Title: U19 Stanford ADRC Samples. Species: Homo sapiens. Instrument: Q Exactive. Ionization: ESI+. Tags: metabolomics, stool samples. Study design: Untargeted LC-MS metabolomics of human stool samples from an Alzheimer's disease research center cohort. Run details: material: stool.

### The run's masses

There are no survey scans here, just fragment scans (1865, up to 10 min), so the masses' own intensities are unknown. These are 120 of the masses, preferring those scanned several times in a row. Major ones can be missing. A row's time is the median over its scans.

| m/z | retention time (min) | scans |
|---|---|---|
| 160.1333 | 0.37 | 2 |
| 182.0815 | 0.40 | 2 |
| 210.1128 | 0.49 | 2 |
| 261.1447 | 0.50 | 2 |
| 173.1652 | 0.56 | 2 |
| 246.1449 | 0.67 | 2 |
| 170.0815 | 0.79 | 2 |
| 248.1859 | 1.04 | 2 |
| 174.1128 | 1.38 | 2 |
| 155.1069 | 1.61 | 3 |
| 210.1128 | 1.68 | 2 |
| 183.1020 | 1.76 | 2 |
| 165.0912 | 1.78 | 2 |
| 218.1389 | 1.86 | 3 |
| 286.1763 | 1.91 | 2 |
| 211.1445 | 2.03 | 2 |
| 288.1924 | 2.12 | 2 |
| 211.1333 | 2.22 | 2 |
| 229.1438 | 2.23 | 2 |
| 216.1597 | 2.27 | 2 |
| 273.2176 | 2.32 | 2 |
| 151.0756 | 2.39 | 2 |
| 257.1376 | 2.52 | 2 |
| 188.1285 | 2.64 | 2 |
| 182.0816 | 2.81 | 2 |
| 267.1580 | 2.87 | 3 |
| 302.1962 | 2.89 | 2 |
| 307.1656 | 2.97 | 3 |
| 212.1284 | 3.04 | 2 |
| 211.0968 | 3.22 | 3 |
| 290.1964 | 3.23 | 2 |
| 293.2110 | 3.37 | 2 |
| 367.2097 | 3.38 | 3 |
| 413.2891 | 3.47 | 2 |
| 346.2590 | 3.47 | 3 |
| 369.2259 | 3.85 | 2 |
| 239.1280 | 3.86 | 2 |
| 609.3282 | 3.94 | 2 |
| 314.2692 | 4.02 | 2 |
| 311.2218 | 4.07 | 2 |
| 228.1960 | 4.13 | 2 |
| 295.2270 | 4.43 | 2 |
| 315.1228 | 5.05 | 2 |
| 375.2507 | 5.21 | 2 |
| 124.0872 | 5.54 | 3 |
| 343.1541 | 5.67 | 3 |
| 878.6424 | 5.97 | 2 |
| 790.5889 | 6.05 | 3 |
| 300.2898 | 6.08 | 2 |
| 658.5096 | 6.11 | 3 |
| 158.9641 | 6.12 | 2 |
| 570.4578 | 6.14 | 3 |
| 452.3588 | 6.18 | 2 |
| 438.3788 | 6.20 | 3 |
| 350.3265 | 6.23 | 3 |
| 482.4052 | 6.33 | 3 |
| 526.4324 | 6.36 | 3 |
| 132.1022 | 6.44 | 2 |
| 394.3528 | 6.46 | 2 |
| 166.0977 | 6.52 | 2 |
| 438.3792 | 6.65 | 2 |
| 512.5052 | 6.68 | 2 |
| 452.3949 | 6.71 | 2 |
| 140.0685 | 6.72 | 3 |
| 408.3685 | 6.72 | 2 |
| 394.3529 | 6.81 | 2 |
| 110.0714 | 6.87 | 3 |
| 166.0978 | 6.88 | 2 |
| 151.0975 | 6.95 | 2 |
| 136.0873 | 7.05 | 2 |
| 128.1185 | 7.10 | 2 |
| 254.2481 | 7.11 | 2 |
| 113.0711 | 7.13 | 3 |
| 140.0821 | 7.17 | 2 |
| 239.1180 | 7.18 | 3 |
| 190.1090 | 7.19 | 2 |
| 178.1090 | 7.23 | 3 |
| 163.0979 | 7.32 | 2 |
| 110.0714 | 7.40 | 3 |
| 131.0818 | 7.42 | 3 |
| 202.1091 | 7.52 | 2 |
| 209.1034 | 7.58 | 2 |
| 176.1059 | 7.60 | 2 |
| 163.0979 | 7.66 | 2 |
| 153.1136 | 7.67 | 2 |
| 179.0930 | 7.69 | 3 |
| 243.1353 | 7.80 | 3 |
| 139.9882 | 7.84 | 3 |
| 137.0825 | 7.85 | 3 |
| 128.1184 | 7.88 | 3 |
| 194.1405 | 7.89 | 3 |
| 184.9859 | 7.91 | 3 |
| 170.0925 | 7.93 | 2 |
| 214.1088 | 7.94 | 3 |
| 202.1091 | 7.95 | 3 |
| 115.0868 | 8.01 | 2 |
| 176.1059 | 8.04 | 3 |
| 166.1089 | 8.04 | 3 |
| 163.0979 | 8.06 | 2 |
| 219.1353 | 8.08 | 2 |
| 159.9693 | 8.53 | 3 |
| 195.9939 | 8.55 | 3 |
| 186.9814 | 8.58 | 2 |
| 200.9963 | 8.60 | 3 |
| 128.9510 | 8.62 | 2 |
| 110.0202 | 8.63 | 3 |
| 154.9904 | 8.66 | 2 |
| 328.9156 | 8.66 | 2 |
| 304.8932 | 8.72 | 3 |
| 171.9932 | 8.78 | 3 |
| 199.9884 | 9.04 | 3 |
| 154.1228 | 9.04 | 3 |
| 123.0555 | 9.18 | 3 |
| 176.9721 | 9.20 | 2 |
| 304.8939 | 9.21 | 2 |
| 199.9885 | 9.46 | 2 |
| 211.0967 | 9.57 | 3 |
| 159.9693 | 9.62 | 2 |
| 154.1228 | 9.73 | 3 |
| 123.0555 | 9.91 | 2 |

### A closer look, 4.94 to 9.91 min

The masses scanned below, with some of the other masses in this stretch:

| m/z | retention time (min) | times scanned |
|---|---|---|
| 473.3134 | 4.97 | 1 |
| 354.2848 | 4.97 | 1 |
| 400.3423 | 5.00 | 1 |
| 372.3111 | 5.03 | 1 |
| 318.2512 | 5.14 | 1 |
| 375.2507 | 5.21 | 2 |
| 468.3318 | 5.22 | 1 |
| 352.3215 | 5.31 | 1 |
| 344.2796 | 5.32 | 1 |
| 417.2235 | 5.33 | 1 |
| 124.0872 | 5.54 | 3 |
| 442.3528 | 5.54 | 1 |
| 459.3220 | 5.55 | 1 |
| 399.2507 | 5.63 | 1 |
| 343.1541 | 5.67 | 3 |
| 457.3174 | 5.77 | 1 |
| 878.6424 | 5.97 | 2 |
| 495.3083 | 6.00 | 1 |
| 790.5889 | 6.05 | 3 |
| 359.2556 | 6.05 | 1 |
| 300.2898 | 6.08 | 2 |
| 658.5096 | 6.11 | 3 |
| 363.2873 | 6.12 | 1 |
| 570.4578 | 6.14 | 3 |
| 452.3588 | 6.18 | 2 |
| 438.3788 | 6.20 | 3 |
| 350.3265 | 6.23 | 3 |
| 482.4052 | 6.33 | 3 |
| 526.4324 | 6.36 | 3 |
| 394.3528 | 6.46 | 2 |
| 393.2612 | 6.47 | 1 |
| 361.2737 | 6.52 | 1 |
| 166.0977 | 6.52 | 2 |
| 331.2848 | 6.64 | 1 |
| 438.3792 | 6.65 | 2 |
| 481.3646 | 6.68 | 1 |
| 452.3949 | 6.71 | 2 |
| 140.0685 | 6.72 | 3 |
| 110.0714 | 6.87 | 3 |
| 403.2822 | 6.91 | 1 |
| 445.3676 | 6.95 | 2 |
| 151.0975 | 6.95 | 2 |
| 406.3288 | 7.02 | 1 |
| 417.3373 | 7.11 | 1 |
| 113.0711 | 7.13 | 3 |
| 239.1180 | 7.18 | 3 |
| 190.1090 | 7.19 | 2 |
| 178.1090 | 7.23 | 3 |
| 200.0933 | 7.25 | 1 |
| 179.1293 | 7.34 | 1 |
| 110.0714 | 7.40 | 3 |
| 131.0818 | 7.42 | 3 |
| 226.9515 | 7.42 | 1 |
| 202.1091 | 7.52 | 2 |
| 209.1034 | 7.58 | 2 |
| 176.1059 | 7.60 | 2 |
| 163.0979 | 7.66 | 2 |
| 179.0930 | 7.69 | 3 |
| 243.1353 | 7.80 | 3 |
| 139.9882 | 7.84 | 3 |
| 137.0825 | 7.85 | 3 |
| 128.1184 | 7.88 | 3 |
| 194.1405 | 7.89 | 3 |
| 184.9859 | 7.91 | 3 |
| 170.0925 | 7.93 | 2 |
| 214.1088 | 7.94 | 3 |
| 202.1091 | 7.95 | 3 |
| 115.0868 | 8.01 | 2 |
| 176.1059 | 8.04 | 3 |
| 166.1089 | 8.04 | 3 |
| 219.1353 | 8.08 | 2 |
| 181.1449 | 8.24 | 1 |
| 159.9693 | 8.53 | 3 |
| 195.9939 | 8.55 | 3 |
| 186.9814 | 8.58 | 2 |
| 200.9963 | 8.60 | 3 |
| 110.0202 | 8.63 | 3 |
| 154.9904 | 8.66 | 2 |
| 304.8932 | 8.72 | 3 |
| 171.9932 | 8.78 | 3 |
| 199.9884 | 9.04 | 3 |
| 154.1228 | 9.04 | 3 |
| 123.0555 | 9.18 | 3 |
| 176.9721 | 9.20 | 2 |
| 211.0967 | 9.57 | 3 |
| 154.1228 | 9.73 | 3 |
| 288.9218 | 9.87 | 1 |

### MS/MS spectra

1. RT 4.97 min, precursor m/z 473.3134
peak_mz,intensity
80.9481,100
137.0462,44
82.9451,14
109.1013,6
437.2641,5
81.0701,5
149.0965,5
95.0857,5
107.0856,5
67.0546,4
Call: By mass alone: 137.0462 C5H5N4O+, 109.1013 C8H13+, 81.0701 C6H9+.

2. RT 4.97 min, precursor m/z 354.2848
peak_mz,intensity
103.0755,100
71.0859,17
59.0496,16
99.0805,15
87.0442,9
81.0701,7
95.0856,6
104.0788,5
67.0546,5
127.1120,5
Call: [M+NH4]+ of C17H36O6; best candidate, uncertain: CCCCOCCOCCOCOCCOCCOCCCC. Confidence 0.52.
Ranked candidates for C17H36O6 [M+NH4]+: CCCCOCCOCCOCOCCOCCOCCCC (0.52); CC(C)COCCOCCOCOCCOCCOCC(C)C (0.06); none of these (0.42)
Peak formulas, by exact mass: 59.0496: C3H7O+; 67.0546: C5H7+; 71.0859: C5H11+; 81.0701: C6H9+; 87.0442: C4H7O2+; 95.0856: C7H11+; 99.0805: C6H11O+; 103.0755: C5H11O2+; 127.1120: C8H15O+

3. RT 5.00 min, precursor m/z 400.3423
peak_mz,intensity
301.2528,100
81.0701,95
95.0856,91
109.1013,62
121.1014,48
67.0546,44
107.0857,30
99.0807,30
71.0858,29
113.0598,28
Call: Likely formula C23H42O4 ([M+NH4]+, ion C23H46NO4+). Confidence 0.83.
Peak formulas, by exact mass: 67.0546: C5H7+; 71.0858: C5H11+; 81.0701: C6H9+; 95.0856: C7H11+; 99.0807: C6H11O+; 107.0857: C8H11+; 109.1013: C8H13+; 113.0598: C6H9O2+; 121.1014: C9H13+; 301.2528: C21H33O+

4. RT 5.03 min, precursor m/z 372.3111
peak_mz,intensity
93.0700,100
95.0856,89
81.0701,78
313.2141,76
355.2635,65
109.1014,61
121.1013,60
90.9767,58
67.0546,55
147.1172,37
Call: Likely formula C21H38O4 ([M+NH4]+, ion C21H42NO4+). Confidence 0.77.
Peak formulas, by exact mass: 67.0546: C5H7+; 81.0701: C6H9+; 93.0700: C7H9+; 95.0856: C7H11+; 109.1014: C8H13+; 121.1013: C9H13+; 147.1172: C11H15+

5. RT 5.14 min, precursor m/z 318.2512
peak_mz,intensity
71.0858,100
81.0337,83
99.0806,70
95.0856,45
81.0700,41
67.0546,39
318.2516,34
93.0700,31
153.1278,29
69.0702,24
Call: Composition C21H33O2+; not identified further. The selected precursor is its M+1 isotope peak. Confidence 0.97.

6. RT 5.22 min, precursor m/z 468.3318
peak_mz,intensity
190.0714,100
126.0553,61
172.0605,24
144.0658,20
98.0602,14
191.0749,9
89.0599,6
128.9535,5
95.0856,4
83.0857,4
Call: Ion formula probably C26H46NO6+. This spectrum alone may not be enough to confirm it. Confidence 0.59.
Peak formulas, by exact mass: 95.0856: C7H11+; 98.0602: C5H8NO+; 126.0553: C6H8NO2+; 144.0658: C6H10NO3+; 172.0605: C7H10NO4+; 190.0714: C7H12NO5+

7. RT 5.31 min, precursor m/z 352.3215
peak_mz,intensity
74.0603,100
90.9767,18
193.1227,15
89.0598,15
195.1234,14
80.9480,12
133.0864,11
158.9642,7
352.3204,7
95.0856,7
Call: Ion formula probably C22H42NO2+. Confidence 0.83.
Peak formulas, by exact mass: 74.0603: C3H8NO+; 95.0856: C7H11+; 193.1227: C12H17O2+; 352.3204: C22H42NO2+ precursor

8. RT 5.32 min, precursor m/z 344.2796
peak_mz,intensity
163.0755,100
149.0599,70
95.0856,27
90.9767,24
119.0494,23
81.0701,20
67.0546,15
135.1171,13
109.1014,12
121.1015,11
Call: [M+NH4]+ of C19H34O4; a weak lead is Avocadyne Acetate, C#CCCCCCCCCCCCC(O)CC(O)COC(C)=O or something close to it. Confidence 0.50.
Ranked candidates for C19H34O4 [M+NH4]+: Avocadyne Acetate, C#CCCCCCCCCCCCC(O)CC(O)COC(C)=O (0.12); none of these (0.88)
Peak formulas, by exact mass: 67.0546: C5H7+; 81.0701: C6H9+; 95.0856: C7H11+; 109.1014: C8H13+; 119.0494: C8H7O+; 121.1015: C9H13+; 135.1171: C10H15+; 149.0599: C9H9O2+; 163.0755: C10H11O2+

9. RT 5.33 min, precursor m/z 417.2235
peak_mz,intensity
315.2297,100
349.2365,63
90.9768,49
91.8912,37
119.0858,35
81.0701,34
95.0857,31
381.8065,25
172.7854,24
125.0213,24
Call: By mass alone: 119.0858 C9H11+, 95.0857 C7H11+, 81.0701 C6H9+.

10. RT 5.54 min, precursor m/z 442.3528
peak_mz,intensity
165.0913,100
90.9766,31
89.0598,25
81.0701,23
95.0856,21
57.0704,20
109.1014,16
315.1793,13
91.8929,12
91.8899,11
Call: Ion formula probably C25H48NO5+. Confidence 0.78.
Peak formulas, by exact mass: 57.0704: C4H9+; 81.0701: C6H9+; 95.0856: C7H11+; 109.1014: C8H13+; 165.0913: C10H13O2+

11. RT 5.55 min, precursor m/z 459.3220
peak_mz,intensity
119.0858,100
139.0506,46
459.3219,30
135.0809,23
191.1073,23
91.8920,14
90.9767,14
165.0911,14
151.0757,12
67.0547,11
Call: Ion formula probably C27H43N2O4+. This scan alone may not settle the call. Confidence 0.81.
Peak formulas, by exact mass: 67.0547: C5H7+; 119.0858: C9H11+; 135.0809: C9H11O+; 139.0506: C6H7N2O2+; 151.0757: C9H11O2+; 165.0911: C10H13O2+; 191.1073: C12H15O2+; 459.3219: C27H43N2O4+ precursor

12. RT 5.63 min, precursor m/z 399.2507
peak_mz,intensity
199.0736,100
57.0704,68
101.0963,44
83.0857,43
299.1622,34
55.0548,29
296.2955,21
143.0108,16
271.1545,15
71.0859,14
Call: Likely Tri(butoxyethyl)phosphate, CCCCOCCOP(=O)(OCCOCCCC)OCCOCCCC (C18H39O7P, [M+H]+). Confidence 0.80. Likely class: Organic phosphoric acids and derivatives.
Ranked candidates for C18H39O7P [M+H]+: Tri(butoxyethyl)phosphate, CCCCOCCOP(=O)(OCCOCCCC)OCCOCCCC (0.80); tris[2-(2-methylpropoxy)ethyl] phosphate, CC(C)COCCOP(=O)(OCCOCC(C)C)OCCOCC(C)C (0.04); none of these (0.16)
Peak formulas, by exact mass: 55.0548: C4H7+; 57.0704: C4H9+ (*CCCC); 71.0859: C5H11+; 83.0857: C6H11+; 101.0963: C6H13O+ (*CCOCCCC); 143.0108: C2H8O5P+; 199.0736: C6H16O5P+; 299.1622: C12H28O6P+ (*OP(=O)(OCCOCCCC)OCCOCCCC)

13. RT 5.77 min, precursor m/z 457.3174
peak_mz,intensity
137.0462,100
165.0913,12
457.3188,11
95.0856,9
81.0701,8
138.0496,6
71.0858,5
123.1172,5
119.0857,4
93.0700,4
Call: Ion formula probably C26H41N4O3+. Confidence 0.56.
Peak formulas, by exact mass: 71.0858: C5H11+; 81.0701: C6H9+; 95.0856: C7H11+; 119.0857: C9H11+; 123.1172: C9H15+; 137.0462: C5H5N4O+; 165.0913: C10H13O2+; 457.3188: C26H41N4O3+ precursor

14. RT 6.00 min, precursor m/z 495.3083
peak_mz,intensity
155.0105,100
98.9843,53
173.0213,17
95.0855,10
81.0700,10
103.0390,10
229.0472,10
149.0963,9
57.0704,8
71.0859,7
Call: Likely formula C24H47O8P ([M+H]+, ion C24H48O8P+). Confidence 0.96. Likely class: Glycerophospholipids.
Peak formulas, by exact mass: 57.0704: C4H9+; 71.0859: C5H11+; 81.0700: C6H9+; 95.0855: C7H11+; 98.9843: H4O4P+; 103.0390: C4H7O3+; 149.0963: C10H13O+; 155.0105: C3H8O5P+; 173.0213: C3H10O6P+; 229.0472: C6H14O7P+

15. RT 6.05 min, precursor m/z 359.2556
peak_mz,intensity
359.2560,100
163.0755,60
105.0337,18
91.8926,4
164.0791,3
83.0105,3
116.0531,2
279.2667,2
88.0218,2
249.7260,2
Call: Tentative formulas, best first: C21H36NaO3+ 0.15.

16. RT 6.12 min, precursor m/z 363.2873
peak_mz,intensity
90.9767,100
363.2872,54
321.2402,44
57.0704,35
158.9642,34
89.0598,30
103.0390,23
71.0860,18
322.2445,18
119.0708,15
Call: Ion formula probably C21H40NaO3+. Another ion of the same compound would help confirm this. Confidence 0.64.
Peak formulas, by exact mass: 57.0704: C4H9+; 71.0860: C5H11+; 103.0390: C4H7O3+; 119.0708: C5H11O3+; 321.2402: C18H34NaO3+; 363.2872: C21H40NaO3+ precursor

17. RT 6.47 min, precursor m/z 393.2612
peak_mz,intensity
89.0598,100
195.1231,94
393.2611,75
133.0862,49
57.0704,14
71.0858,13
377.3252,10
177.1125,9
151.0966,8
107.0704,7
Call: Likely formula C21H38O5 ([M+Na]+, ion C21H38NaO5+). Confidence 0.73.
Peak formulas, by exact mass: 57.0704: C4H9+; 71.0858: C5H11+; 107.0704: C4H11O3+; 151.0966: C6H15O4+; 195.1231: C8H19O5+; 393.2611: C21H38NaO5+ precursor

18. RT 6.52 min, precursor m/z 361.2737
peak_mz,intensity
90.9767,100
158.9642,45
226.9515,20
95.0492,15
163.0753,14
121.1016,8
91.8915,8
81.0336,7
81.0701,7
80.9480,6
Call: Composition C23H37O3+; not identified further. This scan alone may not settle the call. Some main peaks are unassigned, so the spectrum may be mixed.

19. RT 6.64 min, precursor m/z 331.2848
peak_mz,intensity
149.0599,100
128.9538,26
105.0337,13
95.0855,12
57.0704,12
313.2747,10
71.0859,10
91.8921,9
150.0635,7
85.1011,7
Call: Composition C19H39O4+; not identified further.

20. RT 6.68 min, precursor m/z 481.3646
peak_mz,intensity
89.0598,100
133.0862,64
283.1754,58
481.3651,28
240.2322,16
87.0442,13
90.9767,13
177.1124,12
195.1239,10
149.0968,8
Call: By mass alone: 149.0968 C10H13O+, 133.0862 C6H13O3+, 89.0598 C4H9O2+, 87.0442 C4H7O2+. Commonly read as 133.0862 (polyethylene glycol unit), 89.0598 (polyethylene glycol unit), though other structures fit.

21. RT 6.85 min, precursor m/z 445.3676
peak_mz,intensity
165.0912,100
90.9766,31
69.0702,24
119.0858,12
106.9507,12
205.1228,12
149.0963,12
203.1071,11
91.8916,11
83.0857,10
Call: Likely formula C29H48O3 ([M+H]+, ion C29H49O3+). Confidence 0.75. Likely class: Prenol lipids.
Ranked candidates for C29H48O3 [M+H]+: CC(=O)Oc1c(C)c(C)c2c(c1C)CCC(C)(CCCCCCCCCCCC(C)C)O2 (0.08); Cc1c(C)c2c(c(C)c1O)CC(=O)C(C)(CCCC(C)CCCC(C)CCCC(C)C)O2 (0.04); none of these (0.88)
Peak formulas, by exact mass: 69.0702: C5H9+; 83.0857: C6H11+; 119.0858: C9H11+; 149.0963: C10H13O+; 165.0912: C10H13O2+; 203.1071: C13H15O2+; 205.1228: C13H17O2+

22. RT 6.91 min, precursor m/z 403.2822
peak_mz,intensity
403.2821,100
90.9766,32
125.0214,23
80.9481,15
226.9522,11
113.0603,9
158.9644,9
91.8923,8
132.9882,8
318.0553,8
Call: Ion formula probably C23H40NaO4+. Another ion of the same compound would help confirm this.

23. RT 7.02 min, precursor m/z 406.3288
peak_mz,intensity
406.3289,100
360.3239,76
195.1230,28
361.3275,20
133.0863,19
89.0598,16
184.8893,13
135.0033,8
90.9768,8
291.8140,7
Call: Likely formula C23H45NO3 ([M+Na]+, ion C23H45NNaO3+). Another ion of the same compound would help confirm this. Confidence 0.87.
Peak formulas, by exact mass: 360.3239: C22H43NNaO+; 406.3289: C23H45NNaO3+ precursor

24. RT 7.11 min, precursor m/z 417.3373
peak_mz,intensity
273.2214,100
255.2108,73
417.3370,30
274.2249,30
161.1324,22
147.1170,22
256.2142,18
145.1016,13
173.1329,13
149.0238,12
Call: [M+H]+ of C27H44O3; best candidate, uncertain: Tigogenin, CC1CCC2(OC1)OC1CC3C4CCC5CC(O)CCC5(C)C4CCC3(C)C1C2C. Confidence 0.55. Likely class: Prenol lipids.
Ranked candidates for C27H44O3 [M+H]+: Tigogenin, CC1CCC2(OC1)OC1CC3C4CCC5CC(O)CCC5(C)C4CCC3(C)C1C2C (0.55); CC1CCC2(OC1)OC1CC3C4CCC5CCC(O)CC5(C)C4CCC3(C)C1C2C (0.09); CC1=C(CCC(C)CO)OC2CC3C4CCC5CC(O)CCC5(C)C4CCC3(C)C12 (0.03); none of these (0.33)
Peak formulas, by exact mass: 145.1016: C11H13+; 147.1170: C11H15+; 149.0238: C8H5O3+; 161.1324: C12H17+; 173.1329: C13H17+; 255.2108: C19H27+; 273.2214: C19H29O+; 417.3370: C27H45O3+ precursor

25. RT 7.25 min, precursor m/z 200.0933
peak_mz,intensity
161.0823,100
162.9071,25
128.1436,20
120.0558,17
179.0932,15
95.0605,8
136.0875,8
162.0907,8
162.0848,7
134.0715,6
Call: Tentative formulas, best first: C10H10N5+ 0.65. If C10H10N5+: peaks explained: 161.0823 C8H9N4+, 134.0715 C7H8N3+, 120.0558 C6H6N3+, 95.0605 C5H7N2+.

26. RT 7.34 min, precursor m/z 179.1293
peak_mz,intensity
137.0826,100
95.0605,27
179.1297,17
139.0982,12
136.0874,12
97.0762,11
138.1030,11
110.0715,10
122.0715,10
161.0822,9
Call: Likely formula C9H14N4 ([M+H]+, ion C9H15N4+). Confidence 0.70.
Peak formulas, by exact mass: 95.0605: C5H7N2+; 97.0762: C5H9N2+; 110.0715: C5H8N3+; 122.0715: C6H8N3+; 136.0874: C7H10N3+; 137.0826: C6H9N4+; 138.1030: C7H12N3+; 139.0982: C6H11N4+; 179.1297: C9H15N4+ precursor

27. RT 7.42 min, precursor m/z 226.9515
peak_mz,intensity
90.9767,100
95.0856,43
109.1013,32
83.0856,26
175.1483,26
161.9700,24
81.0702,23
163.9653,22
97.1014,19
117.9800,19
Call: Likely salt cluster ion. Confidence 0.95.

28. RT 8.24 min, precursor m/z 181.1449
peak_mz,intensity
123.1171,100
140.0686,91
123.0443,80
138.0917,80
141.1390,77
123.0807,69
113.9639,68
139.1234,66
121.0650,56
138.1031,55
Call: Composition C9H17N4+; not identified further. This scan alone may not settle the call.

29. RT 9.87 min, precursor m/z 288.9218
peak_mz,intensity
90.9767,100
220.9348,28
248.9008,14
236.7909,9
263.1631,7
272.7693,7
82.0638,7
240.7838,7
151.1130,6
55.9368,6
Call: Likely inorganic or metal-containing ion. Confidence 0.80.

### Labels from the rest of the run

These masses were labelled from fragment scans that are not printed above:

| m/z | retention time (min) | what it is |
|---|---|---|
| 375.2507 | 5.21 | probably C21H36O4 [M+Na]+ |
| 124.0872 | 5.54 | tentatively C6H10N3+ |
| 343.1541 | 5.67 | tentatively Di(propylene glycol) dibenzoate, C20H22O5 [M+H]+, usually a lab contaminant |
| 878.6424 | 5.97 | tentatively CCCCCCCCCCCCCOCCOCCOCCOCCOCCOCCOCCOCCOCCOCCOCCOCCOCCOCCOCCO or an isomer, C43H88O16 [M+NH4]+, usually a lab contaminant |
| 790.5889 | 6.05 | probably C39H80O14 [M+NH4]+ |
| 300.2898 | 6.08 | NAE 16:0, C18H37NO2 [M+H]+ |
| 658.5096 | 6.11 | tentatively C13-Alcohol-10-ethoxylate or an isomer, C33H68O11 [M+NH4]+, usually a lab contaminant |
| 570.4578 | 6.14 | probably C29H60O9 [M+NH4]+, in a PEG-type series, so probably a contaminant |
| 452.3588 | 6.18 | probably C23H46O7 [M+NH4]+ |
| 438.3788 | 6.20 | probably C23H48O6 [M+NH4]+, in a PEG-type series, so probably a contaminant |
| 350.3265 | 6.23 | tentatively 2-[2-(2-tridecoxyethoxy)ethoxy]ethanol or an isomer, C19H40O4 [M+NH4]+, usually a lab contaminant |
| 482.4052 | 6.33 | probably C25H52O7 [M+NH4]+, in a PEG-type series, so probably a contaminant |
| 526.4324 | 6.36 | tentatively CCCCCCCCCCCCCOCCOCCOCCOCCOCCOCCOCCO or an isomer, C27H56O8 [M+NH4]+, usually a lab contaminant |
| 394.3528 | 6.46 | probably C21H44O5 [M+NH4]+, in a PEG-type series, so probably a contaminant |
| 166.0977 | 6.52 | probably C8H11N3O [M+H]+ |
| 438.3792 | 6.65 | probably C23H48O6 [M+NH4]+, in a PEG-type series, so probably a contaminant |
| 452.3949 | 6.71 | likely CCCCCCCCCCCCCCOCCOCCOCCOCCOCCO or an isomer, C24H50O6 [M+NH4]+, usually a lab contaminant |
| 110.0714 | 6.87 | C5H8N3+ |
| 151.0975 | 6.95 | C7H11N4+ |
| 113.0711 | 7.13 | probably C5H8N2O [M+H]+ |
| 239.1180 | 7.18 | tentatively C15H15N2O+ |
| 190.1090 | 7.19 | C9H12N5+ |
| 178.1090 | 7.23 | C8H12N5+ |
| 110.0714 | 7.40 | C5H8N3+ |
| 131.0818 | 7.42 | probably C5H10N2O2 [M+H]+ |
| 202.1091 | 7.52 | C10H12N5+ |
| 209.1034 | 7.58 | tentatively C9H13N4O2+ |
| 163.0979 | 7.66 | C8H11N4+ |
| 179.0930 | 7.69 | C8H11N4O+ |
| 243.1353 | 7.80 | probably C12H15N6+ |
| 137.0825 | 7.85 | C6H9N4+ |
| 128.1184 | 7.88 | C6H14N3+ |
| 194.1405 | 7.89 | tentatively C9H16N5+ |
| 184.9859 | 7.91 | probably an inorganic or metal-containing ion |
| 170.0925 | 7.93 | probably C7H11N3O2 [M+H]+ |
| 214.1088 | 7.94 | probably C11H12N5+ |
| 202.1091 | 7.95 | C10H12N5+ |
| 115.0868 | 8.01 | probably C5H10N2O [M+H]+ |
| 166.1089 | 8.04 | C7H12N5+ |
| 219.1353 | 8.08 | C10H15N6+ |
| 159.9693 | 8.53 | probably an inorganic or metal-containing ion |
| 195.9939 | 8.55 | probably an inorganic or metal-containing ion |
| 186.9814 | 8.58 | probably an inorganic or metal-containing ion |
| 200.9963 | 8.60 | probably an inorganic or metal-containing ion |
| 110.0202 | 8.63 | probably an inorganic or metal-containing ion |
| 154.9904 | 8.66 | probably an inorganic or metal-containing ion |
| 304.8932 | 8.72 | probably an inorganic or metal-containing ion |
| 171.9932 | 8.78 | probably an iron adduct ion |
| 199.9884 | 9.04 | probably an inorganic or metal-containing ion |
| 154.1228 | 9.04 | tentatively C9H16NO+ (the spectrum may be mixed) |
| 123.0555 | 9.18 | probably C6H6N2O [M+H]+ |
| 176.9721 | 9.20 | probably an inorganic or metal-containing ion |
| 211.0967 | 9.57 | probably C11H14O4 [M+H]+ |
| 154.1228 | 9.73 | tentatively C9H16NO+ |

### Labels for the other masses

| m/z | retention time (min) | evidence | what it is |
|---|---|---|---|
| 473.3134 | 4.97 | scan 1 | unassigned |
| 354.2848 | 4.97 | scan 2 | tentatively CCCCOCCOCCOCOCCOCCOCCCC, C17H36O6 [M+NH4]+, usually a lab contaminant |
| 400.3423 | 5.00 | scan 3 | probably C23H42O4 [M+NH4]+ |
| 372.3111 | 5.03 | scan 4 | probably C21H38O4 [M+NH4]+ |
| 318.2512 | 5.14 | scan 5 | perhaps an isotope peak of C21H33O2+ |
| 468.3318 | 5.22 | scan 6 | tentatively C26H46NO6+ |
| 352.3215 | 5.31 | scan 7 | tentatively C22H42NO2+ |
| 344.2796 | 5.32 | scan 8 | tentatively Avocadyne Acetate or an isomer, C19H34O4 [M+NH4]+ |
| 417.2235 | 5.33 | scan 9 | unassigned |
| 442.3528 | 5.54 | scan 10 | tentatively C25H48NO5+ |
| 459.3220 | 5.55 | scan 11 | tentatively C27H43N2O4+ |
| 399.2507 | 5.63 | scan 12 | likely Tri(butoxyethyl)phosphate, C18H39O7P [M+H]+, usually a lab contaminant |
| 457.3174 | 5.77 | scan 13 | tentatively C26H41N4O3+ |
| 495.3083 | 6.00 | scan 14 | probably C24H47O8P [M+H]+ |
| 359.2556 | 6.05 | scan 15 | unassigned |
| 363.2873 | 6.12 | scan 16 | tentatively C21H40NaO3+ |
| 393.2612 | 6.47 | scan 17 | probably C21H38O5 [M+Na]+ |
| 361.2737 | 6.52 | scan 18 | probably C23H37O3+ (the spectrum may be mixed) |
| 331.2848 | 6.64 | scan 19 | probably C19H39O4+ |
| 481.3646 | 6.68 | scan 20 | unassigned |
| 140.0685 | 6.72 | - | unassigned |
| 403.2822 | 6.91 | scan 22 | tentatively C23H40NaO4+ |
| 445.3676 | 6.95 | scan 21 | probably C29H48O3 [M+H]+ |
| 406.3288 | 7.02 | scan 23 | probably C23H45NO3 [M+Na]+ |
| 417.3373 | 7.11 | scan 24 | tentatively Tigogenin, C27H44O3 [M+H]+ |
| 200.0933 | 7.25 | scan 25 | unassigned |
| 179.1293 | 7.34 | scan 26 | probably C9H14N4 [M+H]+ |
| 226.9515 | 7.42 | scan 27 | probably a salt cluster ion |
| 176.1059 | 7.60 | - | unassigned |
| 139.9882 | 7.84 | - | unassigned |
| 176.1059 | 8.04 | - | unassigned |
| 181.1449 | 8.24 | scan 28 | probably C9H17N4+ |
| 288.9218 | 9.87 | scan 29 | probably an inorganic or metal-containing ion |